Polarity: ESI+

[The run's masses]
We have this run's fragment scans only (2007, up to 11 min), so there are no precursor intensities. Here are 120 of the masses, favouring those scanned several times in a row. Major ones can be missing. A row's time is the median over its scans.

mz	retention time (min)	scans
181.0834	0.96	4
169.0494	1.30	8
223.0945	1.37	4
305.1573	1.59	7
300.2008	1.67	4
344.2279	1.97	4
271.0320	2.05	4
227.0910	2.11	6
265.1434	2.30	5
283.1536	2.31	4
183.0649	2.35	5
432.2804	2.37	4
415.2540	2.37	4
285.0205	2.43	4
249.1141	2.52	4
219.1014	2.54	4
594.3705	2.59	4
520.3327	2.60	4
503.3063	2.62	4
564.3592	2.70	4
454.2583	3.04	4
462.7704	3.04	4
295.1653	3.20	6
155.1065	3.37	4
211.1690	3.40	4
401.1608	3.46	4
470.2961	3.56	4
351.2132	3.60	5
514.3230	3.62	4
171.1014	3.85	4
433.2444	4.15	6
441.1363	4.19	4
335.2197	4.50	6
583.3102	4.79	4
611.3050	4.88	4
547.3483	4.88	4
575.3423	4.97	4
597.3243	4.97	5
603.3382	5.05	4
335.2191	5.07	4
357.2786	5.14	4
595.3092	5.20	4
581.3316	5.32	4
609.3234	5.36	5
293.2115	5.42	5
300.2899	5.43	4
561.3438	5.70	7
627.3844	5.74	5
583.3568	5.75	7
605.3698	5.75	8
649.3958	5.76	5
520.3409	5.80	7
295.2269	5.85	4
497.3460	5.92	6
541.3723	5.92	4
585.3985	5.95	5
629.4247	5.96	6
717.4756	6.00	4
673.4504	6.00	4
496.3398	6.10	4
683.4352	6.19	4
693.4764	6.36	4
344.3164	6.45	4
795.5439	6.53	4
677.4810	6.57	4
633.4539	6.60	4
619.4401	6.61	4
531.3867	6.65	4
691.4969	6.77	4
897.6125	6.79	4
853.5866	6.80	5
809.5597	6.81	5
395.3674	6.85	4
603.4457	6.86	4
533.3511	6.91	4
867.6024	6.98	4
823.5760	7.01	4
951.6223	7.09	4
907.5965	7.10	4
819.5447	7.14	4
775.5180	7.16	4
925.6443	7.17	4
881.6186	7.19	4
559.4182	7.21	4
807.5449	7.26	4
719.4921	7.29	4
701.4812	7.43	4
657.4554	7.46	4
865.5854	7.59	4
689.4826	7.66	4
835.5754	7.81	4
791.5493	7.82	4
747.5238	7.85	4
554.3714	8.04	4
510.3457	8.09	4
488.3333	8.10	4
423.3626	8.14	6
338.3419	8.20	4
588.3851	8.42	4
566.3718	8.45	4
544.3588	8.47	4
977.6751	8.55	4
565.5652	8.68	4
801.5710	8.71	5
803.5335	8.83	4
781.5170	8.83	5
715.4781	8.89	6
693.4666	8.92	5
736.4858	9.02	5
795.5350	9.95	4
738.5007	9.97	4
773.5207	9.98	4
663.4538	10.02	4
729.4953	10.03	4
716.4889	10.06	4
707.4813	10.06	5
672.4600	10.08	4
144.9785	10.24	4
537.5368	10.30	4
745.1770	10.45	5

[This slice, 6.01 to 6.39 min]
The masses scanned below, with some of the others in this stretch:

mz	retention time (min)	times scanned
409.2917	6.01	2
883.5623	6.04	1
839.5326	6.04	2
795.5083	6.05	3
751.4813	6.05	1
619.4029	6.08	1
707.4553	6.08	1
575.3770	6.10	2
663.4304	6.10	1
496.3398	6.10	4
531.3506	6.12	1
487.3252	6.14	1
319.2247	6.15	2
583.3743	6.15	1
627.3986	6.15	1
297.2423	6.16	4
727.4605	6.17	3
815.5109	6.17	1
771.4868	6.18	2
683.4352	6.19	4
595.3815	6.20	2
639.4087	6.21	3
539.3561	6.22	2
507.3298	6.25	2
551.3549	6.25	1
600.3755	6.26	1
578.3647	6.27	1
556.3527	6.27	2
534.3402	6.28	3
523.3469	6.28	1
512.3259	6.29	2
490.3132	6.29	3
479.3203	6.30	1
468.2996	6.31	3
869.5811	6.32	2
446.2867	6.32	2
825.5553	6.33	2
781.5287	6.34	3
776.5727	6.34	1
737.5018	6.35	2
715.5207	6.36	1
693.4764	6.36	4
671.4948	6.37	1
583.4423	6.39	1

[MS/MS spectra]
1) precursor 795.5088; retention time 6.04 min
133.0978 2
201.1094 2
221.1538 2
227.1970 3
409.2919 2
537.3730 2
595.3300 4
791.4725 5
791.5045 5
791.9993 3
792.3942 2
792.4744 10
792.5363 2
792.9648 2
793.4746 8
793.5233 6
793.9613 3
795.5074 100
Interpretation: Ion formula probably C38H76NaO15+. This ion alone may not settle the call.

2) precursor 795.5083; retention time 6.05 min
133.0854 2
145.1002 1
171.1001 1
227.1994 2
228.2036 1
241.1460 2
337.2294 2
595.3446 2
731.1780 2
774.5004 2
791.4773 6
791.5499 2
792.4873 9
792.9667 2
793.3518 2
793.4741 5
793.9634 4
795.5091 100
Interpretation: Ion formula probably C38H76NaO15+. This ion alone may not settle the call.

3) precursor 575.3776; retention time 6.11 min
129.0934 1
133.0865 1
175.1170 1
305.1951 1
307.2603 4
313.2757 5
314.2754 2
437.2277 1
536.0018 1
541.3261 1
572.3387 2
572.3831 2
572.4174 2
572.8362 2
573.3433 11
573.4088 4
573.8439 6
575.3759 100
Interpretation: Ion formula probably C28H56NaO10+. A better scan would help confirm this.

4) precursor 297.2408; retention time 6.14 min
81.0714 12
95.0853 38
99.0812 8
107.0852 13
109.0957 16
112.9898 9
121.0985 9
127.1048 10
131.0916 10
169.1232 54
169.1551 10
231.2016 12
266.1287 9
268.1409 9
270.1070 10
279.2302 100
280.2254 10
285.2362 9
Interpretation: Composition C18H33O3+; not identified further. A better scan would help confirm this. (p = 0.93).
Peaks:
- 279.2302 = C18H31O2+ (H2O lost)
- 107.0852 = C8H11+
- 95.0853 = C7H11+

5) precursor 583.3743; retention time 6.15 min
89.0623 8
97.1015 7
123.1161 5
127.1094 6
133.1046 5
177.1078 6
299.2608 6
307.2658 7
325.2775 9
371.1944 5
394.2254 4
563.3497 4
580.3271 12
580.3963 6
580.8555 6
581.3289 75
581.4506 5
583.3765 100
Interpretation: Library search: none. Formula: undetermined. By mass alone: 123.1161 C9H15+, 97.1015 C7H13+.

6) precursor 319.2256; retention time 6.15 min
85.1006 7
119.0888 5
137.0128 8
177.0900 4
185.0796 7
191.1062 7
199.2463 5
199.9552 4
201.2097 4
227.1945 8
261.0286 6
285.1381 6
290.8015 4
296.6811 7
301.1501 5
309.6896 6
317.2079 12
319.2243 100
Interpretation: Ion formula probably C20H31O3+. A better scan would help confirm this.

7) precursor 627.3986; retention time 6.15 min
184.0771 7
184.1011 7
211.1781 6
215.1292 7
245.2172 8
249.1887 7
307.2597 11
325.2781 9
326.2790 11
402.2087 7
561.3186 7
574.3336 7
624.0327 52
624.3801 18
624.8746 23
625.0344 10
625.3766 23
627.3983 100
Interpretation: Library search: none. Formula: undetermined.

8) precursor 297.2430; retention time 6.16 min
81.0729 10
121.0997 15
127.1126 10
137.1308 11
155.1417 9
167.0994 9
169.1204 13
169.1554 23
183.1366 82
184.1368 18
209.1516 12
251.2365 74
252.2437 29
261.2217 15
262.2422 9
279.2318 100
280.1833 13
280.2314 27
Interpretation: Composition C18H33O3+; not identified further. A better scan would help confirm this. (p = 0.97).
Peaks:
- 279.2318 = C18H31O2+ (H2O lost)
- 261.2217 = C18H29O+ (2 H2O lost)
- 251.2365 = C17H31O+ (CH2O2 lost)
- 183.1366 = C11H19O2+
- 155.1417 = C10H19O+

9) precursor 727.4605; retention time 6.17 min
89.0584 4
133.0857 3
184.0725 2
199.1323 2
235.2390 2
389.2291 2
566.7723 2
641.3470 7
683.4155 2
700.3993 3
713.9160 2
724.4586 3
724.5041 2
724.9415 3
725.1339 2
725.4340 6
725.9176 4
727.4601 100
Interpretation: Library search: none. Formula: undetermined. By mass alone: 133.0857 C6H13O3+. Possible markers: 133.0857 (polyethylene glycol unit).

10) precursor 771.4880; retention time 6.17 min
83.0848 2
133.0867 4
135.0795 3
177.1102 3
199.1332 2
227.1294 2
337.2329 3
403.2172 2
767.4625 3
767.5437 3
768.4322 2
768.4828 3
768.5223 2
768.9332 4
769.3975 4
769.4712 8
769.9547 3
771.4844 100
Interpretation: Ion formula probably C41H71O13+. A better scan would help confirm this.

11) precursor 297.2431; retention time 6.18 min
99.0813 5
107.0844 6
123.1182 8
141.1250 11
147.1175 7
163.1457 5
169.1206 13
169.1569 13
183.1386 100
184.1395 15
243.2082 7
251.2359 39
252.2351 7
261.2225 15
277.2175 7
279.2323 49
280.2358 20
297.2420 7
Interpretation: Composition C18H33O3+; not identified further. A better scan would help confirm this.

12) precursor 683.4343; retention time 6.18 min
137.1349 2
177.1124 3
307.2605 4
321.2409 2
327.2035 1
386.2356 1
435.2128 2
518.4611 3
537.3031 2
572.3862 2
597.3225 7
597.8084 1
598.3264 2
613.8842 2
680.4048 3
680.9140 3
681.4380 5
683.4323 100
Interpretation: Ion formula probably C37H63O11+. A better scan would help confirm this.

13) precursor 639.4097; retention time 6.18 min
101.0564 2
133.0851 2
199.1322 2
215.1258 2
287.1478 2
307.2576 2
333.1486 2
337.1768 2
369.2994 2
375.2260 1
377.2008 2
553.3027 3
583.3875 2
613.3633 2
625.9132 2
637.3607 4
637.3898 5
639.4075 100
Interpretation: Composition C35H59O10+; not identified further. A better scan would help confirm this.

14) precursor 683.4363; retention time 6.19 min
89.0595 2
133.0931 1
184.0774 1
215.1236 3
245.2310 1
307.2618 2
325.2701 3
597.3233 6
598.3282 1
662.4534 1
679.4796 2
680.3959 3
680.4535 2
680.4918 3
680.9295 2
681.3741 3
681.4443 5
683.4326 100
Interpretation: Ion formula probably C37H63O11+. A better scan would help confirm this.

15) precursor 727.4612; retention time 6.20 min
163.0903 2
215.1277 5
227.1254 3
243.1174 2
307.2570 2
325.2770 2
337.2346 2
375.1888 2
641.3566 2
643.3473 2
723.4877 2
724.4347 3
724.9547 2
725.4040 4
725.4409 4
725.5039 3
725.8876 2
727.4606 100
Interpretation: Ion formula probably C39H67O12+. A better scan would help confirm this.

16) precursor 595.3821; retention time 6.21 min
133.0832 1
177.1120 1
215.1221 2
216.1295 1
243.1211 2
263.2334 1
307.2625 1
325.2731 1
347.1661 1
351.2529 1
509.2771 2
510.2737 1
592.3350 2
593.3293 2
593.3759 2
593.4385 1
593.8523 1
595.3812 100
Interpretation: Ion formula probably C33H55O9+. A better scan would help confirm this.

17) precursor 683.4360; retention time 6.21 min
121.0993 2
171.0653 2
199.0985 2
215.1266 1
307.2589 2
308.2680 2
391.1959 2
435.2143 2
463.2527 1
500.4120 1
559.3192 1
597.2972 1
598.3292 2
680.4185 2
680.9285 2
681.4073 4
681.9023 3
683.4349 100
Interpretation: Ion formula probably C37H63O11+. A better scan would help confirm this.

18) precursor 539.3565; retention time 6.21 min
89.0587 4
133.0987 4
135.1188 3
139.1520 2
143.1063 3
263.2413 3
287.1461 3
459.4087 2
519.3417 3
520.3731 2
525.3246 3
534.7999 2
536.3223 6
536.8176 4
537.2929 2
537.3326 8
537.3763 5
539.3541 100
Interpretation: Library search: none. Formula: undetermined. By mass alone: 143.1063 C8H15O2+, 89.0587 C4H9O2+. Possible markers: 89.0587 (polyethylene glycol unit).

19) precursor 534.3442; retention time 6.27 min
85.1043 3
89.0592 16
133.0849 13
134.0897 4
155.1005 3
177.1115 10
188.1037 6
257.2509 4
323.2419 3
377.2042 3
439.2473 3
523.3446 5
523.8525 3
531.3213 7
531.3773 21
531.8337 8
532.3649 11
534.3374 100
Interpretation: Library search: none. Formula: undetermined. By mass alone: 89.0592 C4H9O2+. Possible markers: 89.0592 (polyethylene glycol unit).

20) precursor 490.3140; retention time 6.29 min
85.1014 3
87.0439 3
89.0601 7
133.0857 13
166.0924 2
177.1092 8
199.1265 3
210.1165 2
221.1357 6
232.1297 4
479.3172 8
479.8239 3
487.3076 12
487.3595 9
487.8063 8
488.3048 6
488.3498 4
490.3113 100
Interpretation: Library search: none. Formula: undetermined. By mass alone: 133.0857 C6H13O3+, 89.0601 C4H9O2+, 87.0439 C4H7O2+, 85.1014 C6H13+. Possible markers: 133.0857 (polyethylene glycol unit), 89.0601 (polyethylene glycol unit).

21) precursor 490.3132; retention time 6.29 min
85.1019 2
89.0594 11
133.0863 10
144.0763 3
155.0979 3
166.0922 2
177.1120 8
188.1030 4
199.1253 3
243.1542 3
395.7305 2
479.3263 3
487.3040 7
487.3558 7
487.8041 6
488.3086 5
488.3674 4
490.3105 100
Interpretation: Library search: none. Formula: undetermined. By mass alone: 144.0763 C5H10N3O2+, 133.0863 C6H13O3+, 89.0594 C4H9O2+. Possible markers: 133.0863 (polyethylene glycol unit), 89.0594 (polyethylene glycol unit).

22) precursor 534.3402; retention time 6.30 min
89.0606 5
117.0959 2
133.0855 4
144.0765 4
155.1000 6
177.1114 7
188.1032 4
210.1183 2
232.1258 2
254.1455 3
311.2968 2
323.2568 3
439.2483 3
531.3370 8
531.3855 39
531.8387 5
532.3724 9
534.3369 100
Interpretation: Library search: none. Formula: undetermined. By mass alone: 144.0765 C5H10N3O2+, 133.0855 C6H13O3+.

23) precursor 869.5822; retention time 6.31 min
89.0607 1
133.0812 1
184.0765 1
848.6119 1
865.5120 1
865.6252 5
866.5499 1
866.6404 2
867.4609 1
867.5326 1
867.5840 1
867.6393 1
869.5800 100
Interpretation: Ion formula probably C42H86NaO16+. This ion alone may not settle the call.

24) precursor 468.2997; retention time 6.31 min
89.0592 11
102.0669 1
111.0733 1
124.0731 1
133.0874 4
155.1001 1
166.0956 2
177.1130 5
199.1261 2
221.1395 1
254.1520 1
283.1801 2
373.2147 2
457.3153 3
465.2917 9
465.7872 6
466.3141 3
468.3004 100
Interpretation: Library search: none. Formula: undetermined. By mass alone: 89.0592 C4H9O2+. Possible markers: 89.0592 (polyethylene glycol unit).

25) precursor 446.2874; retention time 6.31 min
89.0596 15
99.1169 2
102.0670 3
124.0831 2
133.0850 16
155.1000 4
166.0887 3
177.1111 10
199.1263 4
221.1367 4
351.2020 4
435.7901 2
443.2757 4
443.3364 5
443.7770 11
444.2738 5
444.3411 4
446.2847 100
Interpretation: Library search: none. Formula: undetermined. By mass alone: 99.1169 C7H15+, 89.0596 C4H9O2+. Possible markers: 89.0596 (polyethylene glycol unit).

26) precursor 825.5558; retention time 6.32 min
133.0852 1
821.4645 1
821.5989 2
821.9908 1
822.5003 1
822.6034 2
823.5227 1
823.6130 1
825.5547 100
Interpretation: Ion formula probably C40H82NaO15+. This ion alone may not settle the call.

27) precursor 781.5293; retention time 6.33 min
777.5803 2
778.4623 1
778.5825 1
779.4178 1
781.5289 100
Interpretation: Ion formula probably C38H78NaO14+. This ion alone may not settle the call.

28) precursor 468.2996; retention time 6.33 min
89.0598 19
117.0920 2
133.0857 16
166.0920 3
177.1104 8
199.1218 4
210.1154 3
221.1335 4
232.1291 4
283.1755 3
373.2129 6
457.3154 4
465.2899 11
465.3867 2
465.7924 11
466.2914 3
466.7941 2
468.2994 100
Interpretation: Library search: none. Formula: undetermined. By mass alone: 133.0857 C6H13O3+, 89.0598 C4H9O2+. Possible markers: 133.0857 (polyethylene glycol unit), 89.0598 (polyethylene glycol unit).

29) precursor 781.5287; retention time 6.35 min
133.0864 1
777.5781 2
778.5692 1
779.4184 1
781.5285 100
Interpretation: Ion formula probably C38H78NaO14+. This ion alone may not settle the call.

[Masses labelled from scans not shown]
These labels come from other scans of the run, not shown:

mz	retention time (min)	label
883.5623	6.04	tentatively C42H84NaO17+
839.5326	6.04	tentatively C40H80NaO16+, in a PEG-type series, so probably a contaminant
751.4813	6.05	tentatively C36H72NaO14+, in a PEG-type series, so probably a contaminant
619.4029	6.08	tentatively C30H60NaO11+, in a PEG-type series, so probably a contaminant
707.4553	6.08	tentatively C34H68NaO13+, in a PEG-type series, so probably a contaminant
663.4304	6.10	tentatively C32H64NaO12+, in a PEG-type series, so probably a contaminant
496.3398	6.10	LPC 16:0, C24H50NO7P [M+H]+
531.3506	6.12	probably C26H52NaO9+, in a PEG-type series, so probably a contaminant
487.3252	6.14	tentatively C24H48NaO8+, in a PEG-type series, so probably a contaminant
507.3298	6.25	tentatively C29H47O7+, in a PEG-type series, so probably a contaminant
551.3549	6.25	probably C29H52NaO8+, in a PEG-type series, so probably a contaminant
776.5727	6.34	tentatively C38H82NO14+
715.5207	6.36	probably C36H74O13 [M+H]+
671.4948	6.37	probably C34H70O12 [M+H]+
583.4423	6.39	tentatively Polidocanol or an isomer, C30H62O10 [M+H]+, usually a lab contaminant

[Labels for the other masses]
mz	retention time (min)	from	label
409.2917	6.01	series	probably an ethoxylated polymer, one of a series 44.026 Da apart in neutral mass
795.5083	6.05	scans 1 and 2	tentatively C38H76NaO15+, in a PEG-type series, so probably a contaminant
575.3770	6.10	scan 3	tentatively C28H56NaO10+, in a PEG-type series, so probably a contaminant
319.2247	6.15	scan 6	tentatively C20H31O3+
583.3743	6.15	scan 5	unassigned
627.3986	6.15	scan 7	unassigned
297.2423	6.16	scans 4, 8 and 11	probably C18H33O3+
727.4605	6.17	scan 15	tentatively C39H67O12+, in a PEG-type series, so probably a contaminant
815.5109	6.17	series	probably an ethoxylated polymer, one of a series 44.026 Da apart in neutral mass
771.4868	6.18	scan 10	tentatively C41H71O13+, in a PEG-type series, so probably a contaminant
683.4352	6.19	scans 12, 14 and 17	tentatively C37H63O11+, in a PEG-type series, so probably a contaminant
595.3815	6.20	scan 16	tentatively C33H55O9+, in a PEG-type series, so probably a contaminant
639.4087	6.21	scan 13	probably C35H59O10+, in a PEG-type series, so probably a contaminant
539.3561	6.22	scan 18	unassigned
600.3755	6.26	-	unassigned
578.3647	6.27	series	probably an ethoxylated polymer, one of a series 44.026 Da apart in neutral mass
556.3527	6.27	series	probably an ethoxylated polymer, one of a series 44.026 Da apart in neutral mass
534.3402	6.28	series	probably an ethoxylated polymer, one of a series 44.026 Da apart in neutral mass
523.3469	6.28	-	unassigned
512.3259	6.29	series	probably an ethoxylated polymer, one of a series 44.026 Da apart in neutral mass
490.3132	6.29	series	probably an ethoxylated polymer, one of a series 44.026 Da apart in neutral mass
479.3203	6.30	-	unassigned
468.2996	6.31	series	probably an ethoxylated polymer, one of a series 44.026 Da apart in neutral mass
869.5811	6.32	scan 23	tentatively C42H86NaO16+, in a PEG-type series, so probably a contaminant
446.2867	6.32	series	probably an ethoxylated polymer, one of a series 44.026 Da apart in neutral mass
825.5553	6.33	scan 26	tentatively C40H82NaO15+, in a PEG-type series, so probably a contaminant
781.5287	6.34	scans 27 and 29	tentatively C38H78NaO14+, in a PEG-type series, so probably a contaminant
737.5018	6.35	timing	probably [M+Na]+ of the molecule that gives 715.5207 (C36H74O13)
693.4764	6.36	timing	probably [M+Na]+ of the molecule that gives 671.4948 (C34H70O12)

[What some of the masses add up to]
- At 6.36 min, 2 masses probably come from one molecule, C36H74O13: 715.5207 [M+H]+ and 737.5018 [M+Na]+.
- At 6.37 min, 2 masses probably come from one molecule, C34H70O12: 671.4948 [M+H]+ and 693.4764 [M+Na]+.